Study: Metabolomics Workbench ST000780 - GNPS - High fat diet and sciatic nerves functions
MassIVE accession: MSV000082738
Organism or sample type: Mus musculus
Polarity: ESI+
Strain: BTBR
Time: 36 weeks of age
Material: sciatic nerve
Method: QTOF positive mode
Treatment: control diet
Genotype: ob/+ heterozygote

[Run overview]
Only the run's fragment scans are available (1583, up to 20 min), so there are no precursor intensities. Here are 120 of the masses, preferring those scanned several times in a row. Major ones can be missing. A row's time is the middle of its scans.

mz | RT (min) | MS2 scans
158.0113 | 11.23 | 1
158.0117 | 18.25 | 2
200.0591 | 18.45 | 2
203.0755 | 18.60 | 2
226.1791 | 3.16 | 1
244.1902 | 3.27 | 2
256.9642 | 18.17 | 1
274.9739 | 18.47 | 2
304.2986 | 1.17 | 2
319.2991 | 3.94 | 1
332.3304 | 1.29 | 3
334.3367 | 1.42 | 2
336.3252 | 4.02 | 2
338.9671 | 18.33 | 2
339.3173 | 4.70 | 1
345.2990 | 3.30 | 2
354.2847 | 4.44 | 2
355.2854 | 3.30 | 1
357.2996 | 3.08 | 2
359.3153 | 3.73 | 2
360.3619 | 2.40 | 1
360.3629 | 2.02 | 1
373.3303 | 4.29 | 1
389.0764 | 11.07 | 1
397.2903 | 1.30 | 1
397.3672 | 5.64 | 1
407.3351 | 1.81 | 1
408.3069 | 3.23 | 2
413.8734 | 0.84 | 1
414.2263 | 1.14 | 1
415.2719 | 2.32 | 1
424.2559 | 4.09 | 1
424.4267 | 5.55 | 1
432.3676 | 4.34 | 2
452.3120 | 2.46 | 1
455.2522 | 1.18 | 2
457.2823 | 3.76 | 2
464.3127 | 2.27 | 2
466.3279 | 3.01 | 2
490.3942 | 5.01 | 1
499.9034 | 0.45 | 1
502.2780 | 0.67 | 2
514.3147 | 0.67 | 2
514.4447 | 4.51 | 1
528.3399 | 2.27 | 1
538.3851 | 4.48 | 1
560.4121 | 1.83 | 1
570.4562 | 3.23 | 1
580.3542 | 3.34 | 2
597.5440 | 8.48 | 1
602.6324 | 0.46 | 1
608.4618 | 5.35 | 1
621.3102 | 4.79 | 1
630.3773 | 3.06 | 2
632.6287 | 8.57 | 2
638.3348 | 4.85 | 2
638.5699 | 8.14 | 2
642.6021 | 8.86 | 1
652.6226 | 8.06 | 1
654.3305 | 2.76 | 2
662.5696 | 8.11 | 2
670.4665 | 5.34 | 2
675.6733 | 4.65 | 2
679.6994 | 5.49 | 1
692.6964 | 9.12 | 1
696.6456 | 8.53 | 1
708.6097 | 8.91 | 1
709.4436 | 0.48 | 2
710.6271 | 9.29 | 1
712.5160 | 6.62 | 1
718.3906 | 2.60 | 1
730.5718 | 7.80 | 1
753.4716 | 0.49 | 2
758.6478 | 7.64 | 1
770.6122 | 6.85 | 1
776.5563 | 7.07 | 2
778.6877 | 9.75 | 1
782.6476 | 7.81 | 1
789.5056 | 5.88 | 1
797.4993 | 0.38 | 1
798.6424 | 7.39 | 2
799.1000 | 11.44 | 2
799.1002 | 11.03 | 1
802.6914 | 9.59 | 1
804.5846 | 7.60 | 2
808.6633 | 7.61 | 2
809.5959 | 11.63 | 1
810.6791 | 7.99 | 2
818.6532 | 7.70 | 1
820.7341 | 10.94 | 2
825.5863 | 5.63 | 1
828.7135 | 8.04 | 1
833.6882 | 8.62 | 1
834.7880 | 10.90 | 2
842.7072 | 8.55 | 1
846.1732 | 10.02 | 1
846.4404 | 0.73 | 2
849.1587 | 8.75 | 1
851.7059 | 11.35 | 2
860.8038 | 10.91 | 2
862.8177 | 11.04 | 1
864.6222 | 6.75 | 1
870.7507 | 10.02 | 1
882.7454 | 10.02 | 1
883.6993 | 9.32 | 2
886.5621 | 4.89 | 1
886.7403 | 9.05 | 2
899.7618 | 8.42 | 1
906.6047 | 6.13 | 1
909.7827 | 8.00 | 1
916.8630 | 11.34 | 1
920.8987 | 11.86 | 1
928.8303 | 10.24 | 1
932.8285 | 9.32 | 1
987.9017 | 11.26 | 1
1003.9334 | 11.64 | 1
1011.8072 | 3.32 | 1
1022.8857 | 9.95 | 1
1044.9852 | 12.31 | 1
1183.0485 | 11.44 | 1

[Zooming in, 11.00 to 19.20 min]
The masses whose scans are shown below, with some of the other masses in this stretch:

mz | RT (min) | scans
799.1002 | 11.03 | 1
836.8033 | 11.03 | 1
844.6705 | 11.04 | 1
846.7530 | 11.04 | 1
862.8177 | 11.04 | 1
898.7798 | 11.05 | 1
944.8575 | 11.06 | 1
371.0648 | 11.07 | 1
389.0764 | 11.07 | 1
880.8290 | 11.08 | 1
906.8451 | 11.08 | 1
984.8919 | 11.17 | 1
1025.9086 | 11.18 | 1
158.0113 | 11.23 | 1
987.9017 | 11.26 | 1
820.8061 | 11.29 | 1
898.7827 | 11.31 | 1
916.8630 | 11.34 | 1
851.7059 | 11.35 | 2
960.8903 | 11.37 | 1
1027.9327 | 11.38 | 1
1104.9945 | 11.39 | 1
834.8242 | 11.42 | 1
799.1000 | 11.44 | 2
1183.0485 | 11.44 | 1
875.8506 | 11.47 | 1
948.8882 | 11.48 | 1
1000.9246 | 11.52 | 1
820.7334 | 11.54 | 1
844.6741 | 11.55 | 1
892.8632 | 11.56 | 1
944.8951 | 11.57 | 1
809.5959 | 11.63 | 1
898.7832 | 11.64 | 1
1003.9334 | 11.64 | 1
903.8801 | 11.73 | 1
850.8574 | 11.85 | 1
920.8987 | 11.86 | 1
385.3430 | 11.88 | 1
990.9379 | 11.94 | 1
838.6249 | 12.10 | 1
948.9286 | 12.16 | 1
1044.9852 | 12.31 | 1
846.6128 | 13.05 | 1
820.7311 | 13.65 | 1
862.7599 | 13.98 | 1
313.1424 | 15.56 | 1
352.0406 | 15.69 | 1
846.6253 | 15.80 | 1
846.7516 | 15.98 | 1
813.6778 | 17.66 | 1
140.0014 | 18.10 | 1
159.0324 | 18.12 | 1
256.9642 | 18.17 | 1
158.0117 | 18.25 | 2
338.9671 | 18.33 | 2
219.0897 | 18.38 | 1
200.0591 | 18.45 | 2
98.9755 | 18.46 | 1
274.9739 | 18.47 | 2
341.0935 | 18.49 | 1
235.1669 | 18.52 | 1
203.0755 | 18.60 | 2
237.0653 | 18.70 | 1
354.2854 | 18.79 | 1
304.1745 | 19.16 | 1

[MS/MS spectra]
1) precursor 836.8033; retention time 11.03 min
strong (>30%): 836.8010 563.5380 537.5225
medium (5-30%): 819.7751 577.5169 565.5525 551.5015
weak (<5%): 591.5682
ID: Tentative composition C53H106NO5+.
Assigned peaks: m/z 836.8010 precursor; m/z 819.7751 C53H103O5+; m/z 591.5682 C39H75O3+; m/z 565.5525 C37H73O3+; m/z 563.5380 C37H71O3+; m/z 551.5015 C35H67O4+; m/z 537.5225 C35H69O3+

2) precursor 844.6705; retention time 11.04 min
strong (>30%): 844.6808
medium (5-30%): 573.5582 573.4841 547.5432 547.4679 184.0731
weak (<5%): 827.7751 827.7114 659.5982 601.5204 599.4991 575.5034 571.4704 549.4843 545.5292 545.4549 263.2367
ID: Fragments are those of a phosphatidylcholine. Mass fits PC 40:1, C48H94NO8P, as [M+H]+. Only the total of carbons and double bonds is known.
Assigned peaks: m/z 844.6808 precursor; m/z 659.5982 C43H79O4+; m/z 575.5034 C37H67O4+; m/z 573.5582 C39H73O2+; m/z 549.4843 C35H65O4+; m/z 547.5432 C37H71O2+; m/z 545.5292 C37H69O2+; m/z 184.0731 C5H15NO4P+

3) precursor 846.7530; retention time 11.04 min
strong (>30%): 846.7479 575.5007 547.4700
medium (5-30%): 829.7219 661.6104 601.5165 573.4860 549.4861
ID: triacylglycerol; TG 50:3; C53H96O6; [M+NH4]+.
Assigned peaks: m/z 846.7479 precursor; m/z 661.6104 C43H81O4+; m/z 601.5165 C39H69O4+; m/z 575.5007 C37H67O4+; m/z 573.4860 C37H65O4+; m/z 549.4861 C35H65O4+; m/z 547.4700 C35H63O4+

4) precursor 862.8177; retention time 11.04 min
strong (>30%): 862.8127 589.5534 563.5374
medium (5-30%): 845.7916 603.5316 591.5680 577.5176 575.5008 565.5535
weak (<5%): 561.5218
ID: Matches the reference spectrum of TG O-52:2: C55H104O5, ion [M+NH4]+.
Assigned peaks: m/z 862.8127 precursor; m/z 591.5680 C39H75O3+; m/z 589.5534 C39H73O3+; m/z 577.5176 C37H69O4+; m/z 565.5535 C37H73O3+; m/z 563.5374 C37H71O3+; m/z 561.5218 C37H69O3+

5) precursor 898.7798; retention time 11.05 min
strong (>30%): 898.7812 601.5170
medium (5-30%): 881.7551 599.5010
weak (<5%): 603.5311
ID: [M+NH4]+ of TG 54:5, C57H100O6 (rule-based lipid annotation).
Assigned peaks: m/z 898.7812 precursor; m/z 881.7551 C57H101O6+; m/z 603.5311 C39H71O4+; m/z 601.5170 C39H69O4+; m/z 599.5010 C39H67O4+

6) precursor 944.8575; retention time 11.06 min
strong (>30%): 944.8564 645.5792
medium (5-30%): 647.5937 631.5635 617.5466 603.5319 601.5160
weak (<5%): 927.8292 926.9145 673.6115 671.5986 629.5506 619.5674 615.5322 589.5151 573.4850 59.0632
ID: [M+NH4]+ of TG 57:3, C60H110O6 (rule-based lipid annotation). Sum composition; the individual chains are not resolved.
Assigned peaks: m/z 944.8564 precursor; m/z 673.6115 C44H81O4+; m/z 647.5937 C42H79O4+; m/z 645.5792 C42H77O4+; m/z 631.5635 C41H75O4+; m/z 629.5506 C41H73O4+; m/z 617.5466 C40H73O4+; m/z 603.5319 C39H71O4+; m/z 601.5160 C39H69O4+; m/z 573.4850 C37H65O4+

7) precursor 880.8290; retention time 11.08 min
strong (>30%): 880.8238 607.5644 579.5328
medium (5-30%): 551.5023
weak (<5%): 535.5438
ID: Level 3: TG 52:0 | C55H106O6 | [M+NH4]+.
Assigned peaks: m/z 880.8238 precursor; m/z 607.5644 C39H75O4+; m/z 579.5328 C37H71O4+; m/z 551.5023 C35H67O4+

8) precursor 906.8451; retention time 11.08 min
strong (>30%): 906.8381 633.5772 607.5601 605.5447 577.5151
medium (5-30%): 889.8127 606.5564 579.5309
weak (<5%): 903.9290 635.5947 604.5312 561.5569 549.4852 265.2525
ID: triacylglycerol; TG 54:1; C57H108O6; [M+NH4]+.
Assigned peaks: m/z 906.8381 precursor; m/z 579.5309 C37H71O4+

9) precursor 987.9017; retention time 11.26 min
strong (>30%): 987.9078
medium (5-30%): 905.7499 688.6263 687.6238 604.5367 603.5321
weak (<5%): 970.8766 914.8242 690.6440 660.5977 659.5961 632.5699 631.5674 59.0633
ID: Ion formula C62H119N2O6+; adduct and structure open. Another ion of the same compound would help confirm this. Estimated probability 0.96.
Assigned peaks: m/z 987.9078 precursor; m/z 970.8766 C62H116NO6+; m/z 914.8242 C58H108NO6+; m/z 688.6263 C44H82NO4+; m/z 687.6238 C40H83N2O6+; m/z 660.5977 C42H78NO4+; m/z 631.5674 C41H75O4+

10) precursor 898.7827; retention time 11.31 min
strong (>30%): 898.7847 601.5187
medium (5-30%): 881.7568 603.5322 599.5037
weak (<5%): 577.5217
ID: Lipid: TG 54:5 (C57H100O6, [M+NH4]+).
Assigned peaks: m/z 898.7847 precursor; m/z 881.7568 C57H101O6+; m/z 603.5322 C39H71O4+; m/z 601.5187 C39H69O4+; m/z 599.5037 C39H67O4+

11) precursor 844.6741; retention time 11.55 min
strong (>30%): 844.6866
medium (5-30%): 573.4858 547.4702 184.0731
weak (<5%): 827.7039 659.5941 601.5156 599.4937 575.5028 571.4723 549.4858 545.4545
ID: Fragments are those of a phosphatidylcholine. Mass fits PC 40:1, C48H94NO8P, as [M+H]+.
Assigned peaks: m/z 844.6866 precursor; m/z 659.5941 C43H79O4+; m/z 575.5028 C37H67O4+; m/z 549.4858 C35H65O4+; m/z 547.4702 C35H63O4+; m/z 184.0731 C5H15NO4P+

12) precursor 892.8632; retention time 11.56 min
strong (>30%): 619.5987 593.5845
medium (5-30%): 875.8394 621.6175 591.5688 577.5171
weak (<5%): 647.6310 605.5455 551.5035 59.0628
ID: Tentative composition C57H114NO5+.
Assigned peaks: m/z 875.8394 C57H111O5+; m/z 621.6175 C41H81O3+; m/z 619.5987 C41H79O3+; m/z 593.5845 C39H77O3+; m/z 591.5688 C39H75O3+; m/z 551.5035 C35H67O4+

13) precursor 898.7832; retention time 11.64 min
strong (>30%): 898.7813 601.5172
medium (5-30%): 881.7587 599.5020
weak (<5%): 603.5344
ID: Lipid: TG 54:5 (C57H100O6, [M+NH4]+). Sum composition; the individual chains are not resolved.
Assigned peaks: m/z 898.7813 precursor; m/z 881.7587 C57H101O6+; m/z 603.5344 C39H71O4+; m/z 601.5172 C39H69O4+; m/z 599.5020 C39H67O4+

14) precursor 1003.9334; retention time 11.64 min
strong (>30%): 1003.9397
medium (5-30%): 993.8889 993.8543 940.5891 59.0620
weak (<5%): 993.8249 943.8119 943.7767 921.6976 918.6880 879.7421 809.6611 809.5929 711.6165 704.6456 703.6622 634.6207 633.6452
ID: Tentative composition C63H123N2O6+. Another ion of the same compound would help confirm this.

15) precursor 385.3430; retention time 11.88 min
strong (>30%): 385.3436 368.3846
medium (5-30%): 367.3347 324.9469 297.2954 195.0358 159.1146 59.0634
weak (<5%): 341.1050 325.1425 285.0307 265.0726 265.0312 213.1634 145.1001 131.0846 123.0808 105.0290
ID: Neutral losses: H2O to 367.3347.

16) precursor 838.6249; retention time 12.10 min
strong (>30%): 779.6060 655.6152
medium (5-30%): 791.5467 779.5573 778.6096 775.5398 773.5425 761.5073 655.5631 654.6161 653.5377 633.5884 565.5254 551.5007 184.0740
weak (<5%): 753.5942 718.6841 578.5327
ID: Neutral losses: C3H9N to 779.5573, C2H4O2 to 778.6096.

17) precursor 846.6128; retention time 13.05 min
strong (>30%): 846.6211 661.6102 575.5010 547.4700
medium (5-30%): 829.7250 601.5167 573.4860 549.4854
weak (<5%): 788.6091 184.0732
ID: Tentative composition C46H89NO10P+. This scan alone may not settle the call. Estimated probability 0.85.
Assigned peaks: m/z 846.6211 precursor; m/z 661.6102 C43H81O4+; m/z 601.5167 C39H69O4+; m/z 575.5010 C37H67O4+; m/z 573.4860 C37H65O4+; m/z 549.4854 C35H65O4+; m/z 547.4700 C35H63O4+; m/z 184.0732 C5H15NO4P+

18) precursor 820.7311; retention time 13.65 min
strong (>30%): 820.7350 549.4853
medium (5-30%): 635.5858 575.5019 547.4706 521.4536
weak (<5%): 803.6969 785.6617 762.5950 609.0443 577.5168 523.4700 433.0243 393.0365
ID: Level 3: TG 48:2 | C51H94O6 | [M+NH4]+.
Assigned peaks: m/z 820.7350 precursor; m/z 577.5168 C37H69O4+; m/z 575.5019 C37H67O4+; m/z 549.4853 C35H65O4+; m/z 547.4706 C35H63O4+; m/z 523.4700 C33H63O4+; m/z 521.4536 C33H61O4+

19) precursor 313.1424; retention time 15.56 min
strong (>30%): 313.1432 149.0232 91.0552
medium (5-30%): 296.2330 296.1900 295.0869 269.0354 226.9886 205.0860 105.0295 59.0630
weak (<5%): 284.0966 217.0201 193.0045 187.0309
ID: Candidate ion formulas, none certain: C19H21O4+ 0.77. The first would be C19H20O4 as [M+H]+. Assuming C19H21O4+: fragments: 205.0860 C12H13O3+, 149.0232 C8H5O3+, 91.0552 C7H7+.

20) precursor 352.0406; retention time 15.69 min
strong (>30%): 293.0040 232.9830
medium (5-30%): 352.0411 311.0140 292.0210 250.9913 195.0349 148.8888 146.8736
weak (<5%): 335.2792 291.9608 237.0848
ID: Candidate ion formulas, none certain: C14H14N3O4S2+ 0.44.

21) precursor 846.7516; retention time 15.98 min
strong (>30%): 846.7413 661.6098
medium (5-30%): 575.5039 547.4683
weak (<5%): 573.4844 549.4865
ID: C53H100NO6+; most likely C53H96O6 as [M+NH4]+. No structure assigned. Estimated probability 0.98.
Assigned peaks: m/z 661.6098 C43H81O4+; m/z 575.5039 C37H67O4+; m/z 573.4844 C37H65O4+; m/z 549.4865 C35H65O4+

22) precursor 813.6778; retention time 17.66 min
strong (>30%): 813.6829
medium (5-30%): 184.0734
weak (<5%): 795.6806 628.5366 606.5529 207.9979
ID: Fragments are those of a sphingomyelin. Mass fits SM 42:2;O2, C47H93N2O6P, as [M+H]+.
Assigned peaks: m/z 813.6829 precursor; m/z 184.0734 C5H15NO4P+

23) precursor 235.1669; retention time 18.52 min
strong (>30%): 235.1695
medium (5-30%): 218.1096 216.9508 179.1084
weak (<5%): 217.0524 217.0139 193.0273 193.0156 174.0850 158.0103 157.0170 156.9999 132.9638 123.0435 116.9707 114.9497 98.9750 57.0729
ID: C15H23O2+; most likely C15H22O2 as [M+H]+. No structure assigned.

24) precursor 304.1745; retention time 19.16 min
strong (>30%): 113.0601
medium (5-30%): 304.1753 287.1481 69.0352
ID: Ion formula C14H26NO6+; adduct and structure open. Estimated probability 1.00.
Assigned peaks: m/z 304.1753 precursor; m/z 287.1481 C14H23O6+; m/z 113.0601 C6H9O2+

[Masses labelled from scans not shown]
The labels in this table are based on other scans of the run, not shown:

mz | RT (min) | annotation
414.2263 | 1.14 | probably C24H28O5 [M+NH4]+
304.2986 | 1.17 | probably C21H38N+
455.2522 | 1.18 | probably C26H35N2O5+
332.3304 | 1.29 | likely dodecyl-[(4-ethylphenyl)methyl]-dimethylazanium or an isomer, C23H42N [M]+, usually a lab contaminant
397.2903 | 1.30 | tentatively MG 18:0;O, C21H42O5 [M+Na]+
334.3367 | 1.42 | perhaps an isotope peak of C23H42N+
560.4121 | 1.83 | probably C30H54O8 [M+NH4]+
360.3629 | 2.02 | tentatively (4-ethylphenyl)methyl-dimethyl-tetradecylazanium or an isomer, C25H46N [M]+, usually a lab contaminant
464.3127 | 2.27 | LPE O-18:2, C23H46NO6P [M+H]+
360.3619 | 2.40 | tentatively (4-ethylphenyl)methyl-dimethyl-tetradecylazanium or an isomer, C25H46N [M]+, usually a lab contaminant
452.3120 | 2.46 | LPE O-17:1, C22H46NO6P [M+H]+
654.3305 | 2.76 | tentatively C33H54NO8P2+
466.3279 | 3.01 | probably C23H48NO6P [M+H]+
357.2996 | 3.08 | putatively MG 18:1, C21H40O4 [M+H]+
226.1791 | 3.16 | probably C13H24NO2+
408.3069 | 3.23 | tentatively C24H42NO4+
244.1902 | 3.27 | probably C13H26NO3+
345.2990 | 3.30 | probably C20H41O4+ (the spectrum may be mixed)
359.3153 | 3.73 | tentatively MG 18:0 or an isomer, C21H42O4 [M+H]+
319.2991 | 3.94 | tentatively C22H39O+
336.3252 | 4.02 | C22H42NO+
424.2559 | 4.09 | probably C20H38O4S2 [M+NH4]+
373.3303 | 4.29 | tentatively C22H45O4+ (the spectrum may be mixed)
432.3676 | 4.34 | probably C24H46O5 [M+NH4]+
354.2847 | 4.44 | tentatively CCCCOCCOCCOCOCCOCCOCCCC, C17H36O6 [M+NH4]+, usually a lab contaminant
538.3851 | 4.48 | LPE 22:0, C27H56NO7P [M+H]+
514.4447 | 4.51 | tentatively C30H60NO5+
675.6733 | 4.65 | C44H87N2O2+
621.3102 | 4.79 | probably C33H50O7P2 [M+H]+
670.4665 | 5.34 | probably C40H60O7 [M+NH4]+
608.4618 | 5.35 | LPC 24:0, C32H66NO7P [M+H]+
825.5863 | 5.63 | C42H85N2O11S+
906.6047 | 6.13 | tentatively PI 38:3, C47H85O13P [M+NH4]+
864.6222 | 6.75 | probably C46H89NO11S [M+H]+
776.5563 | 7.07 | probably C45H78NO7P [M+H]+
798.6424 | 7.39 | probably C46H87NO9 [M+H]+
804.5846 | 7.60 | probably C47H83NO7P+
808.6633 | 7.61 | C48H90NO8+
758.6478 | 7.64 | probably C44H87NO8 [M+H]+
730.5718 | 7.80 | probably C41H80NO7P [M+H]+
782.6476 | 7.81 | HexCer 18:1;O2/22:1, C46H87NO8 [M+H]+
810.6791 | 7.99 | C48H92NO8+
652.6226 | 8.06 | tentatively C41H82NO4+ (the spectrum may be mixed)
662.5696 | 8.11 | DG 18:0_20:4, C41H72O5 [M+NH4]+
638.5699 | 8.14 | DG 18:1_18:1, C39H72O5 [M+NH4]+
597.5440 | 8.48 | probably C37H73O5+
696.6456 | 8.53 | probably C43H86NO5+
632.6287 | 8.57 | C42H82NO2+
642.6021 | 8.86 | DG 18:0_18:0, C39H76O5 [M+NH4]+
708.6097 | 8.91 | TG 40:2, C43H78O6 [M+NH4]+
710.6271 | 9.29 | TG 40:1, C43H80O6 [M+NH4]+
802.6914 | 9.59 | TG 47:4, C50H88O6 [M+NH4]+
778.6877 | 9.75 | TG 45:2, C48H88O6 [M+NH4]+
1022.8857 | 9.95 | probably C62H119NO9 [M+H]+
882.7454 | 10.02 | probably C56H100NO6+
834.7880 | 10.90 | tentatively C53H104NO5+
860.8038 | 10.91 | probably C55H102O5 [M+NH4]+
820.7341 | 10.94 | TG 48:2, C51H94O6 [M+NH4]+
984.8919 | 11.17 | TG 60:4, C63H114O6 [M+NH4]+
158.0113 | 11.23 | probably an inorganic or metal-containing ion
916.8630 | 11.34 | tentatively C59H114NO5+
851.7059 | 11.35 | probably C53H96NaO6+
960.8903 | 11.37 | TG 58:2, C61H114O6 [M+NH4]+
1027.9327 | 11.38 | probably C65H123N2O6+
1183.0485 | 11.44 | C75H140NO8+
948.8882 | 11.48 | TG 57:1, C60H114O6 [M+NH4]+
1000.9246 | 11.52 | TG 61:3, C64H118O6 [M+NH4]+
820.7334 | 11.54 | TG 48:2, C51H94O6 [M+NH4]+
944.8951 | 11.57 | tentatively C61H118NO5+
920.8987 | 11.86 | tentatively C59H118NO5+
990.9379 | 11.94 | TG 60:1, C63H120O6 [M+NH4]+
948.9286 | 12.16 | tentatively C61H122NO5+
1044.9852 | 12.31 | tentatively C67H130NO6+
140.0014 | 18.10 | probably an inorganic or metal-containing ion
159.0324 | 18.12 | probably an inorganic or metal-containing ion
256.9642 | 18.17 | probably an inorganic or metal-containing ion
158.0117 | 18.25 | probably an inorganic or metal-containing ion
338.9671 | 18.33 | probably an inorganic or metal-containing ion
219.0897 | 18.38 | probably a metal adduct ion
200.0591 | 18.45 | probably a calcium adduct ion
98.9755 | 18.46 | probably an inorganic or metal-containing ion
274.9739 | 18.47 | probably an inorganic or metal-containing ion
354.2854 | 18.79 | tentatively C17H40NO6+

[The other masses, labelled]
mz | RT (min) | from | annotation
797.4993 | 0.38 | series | probably a PEG-type polymer or detergent, in a series 44.026 Da apart in neutral mass
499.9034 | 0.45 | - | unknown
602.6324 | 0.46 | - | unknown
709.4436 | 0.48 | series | probably a PEG-type polymer or detergent, in a series 44.026 Da apart in neutral mass
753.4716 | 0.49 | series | probably a PEG-type polymer or detergent, in a series 44.026 Da apart in neutral mass
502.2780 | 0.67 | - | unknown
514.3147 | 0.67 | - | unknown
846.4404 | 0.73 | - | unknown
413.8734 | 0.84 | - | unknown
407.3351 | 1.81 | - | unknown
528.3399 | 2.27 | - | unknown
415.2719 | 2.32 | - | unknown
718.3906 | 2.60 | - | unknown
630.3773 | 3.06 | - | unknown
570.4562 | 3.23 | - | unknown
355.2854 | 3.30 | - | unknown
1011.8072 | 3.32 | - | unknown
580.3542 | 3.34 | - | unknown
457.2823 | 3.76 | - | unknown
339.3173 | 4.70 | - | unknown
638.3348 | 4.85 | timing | probably [M+NH4]+ of the molecule that gives 621.3102 (C33H50O7P2)
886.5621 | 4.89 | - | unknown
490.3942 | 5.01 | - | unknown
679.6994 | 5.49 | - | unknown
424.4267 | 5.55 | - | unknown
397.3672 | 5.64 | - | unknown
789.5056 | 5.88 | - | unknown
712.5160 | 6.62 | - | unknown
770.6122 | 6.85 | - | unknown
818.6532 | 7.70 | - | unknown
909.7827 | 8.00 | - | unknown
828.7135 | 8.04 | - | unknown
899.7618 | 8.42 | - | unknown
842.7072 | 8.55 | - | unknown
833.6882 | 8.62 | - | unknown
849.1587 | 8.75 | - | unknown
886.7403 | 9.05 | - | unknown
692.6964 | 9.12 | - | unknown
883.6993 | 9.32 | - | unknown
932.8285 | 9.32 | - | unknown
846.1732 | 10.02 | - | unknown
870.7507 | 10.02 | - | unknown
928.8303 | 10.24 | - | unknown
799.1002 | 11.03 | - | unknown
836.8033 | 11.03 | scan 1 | tentatively C53H106NO5+
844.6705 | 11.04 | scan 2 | PC 40:1, C48H94NO8P [M+H]+
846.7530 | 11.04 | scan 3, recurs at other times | TG 50:3, C53H96O6 [M+NH4]+ (perhaps background, or a peak's tail)
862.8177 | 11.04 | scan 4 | putatively TG O-52:2, C55H104O5 [M+NH4]+
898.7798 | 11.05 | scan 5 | TG 54:5, C57H100O6 [M+NH4]+
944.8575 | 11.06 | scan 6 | TG 57:3, C60H110O6 [M+NH4]+
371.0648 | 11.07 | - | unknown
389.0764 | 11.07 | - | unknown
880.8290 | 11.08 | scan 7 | TG 52:0, C55H106O6 [M+NH4]+
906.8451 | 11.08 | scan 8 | TG 54:1, C57H108O6 [M+NH4]+
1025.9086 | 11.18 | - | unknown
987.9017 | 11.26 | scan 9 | probably C62H119N2O6+
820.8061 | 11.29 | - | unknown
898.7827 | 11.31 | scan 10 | TG 54:5, C57H100O6 [M+NH4]+
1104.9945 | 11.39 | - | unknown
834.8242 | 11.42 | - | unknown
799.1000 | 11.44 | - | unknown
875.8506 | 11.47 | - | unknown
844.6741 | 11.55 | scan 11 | PC 40:1, C48H94NO8P [M+H]+
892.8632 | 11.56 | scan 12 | tentatively C57H114NO5+
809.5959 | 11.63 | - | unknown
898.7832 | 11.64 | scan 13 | TG 54:5, C57H100O6 [M+NH4]+
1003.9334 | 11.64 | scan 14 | tentatively C63H123N2O6+
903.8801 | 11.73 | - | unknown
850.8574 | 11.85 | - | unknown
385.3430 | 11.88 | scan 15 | unknown
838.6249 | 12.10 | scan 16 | unknown
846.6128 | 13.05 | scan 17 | tentatively C46H89NO10P+
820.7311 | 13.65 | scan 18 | TG 48:2, C51H94O6 [M+NH4]+
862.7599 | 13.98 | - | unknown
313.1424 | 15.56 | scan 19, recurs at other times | unknown (perhaps background, or a peak's tail)
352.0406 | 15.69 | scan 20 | unknown
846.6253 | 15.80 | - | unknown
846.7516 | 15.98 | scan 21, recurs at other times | probably C53H96O6 [M+NH4]+ (perhaps background, or a peak's tail)
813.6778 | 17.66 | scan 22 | SM 42:2;O2, C47H93N2O6P [M+H]+
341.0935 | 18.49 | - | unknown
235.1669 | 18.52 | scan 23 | probably C15H22O2 [M+H]+
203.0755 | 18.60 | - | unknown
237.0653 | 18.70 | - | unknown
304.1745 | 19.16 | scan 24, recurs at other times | C14H26NO6+ (perhaps background, or a peak's tail)

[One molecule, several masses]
- At 4.79 min, 2 masses probably come from one molecule, C33H50O7P2: 621.3102 [M+H]+ and 638.3348 [M+NH4]+.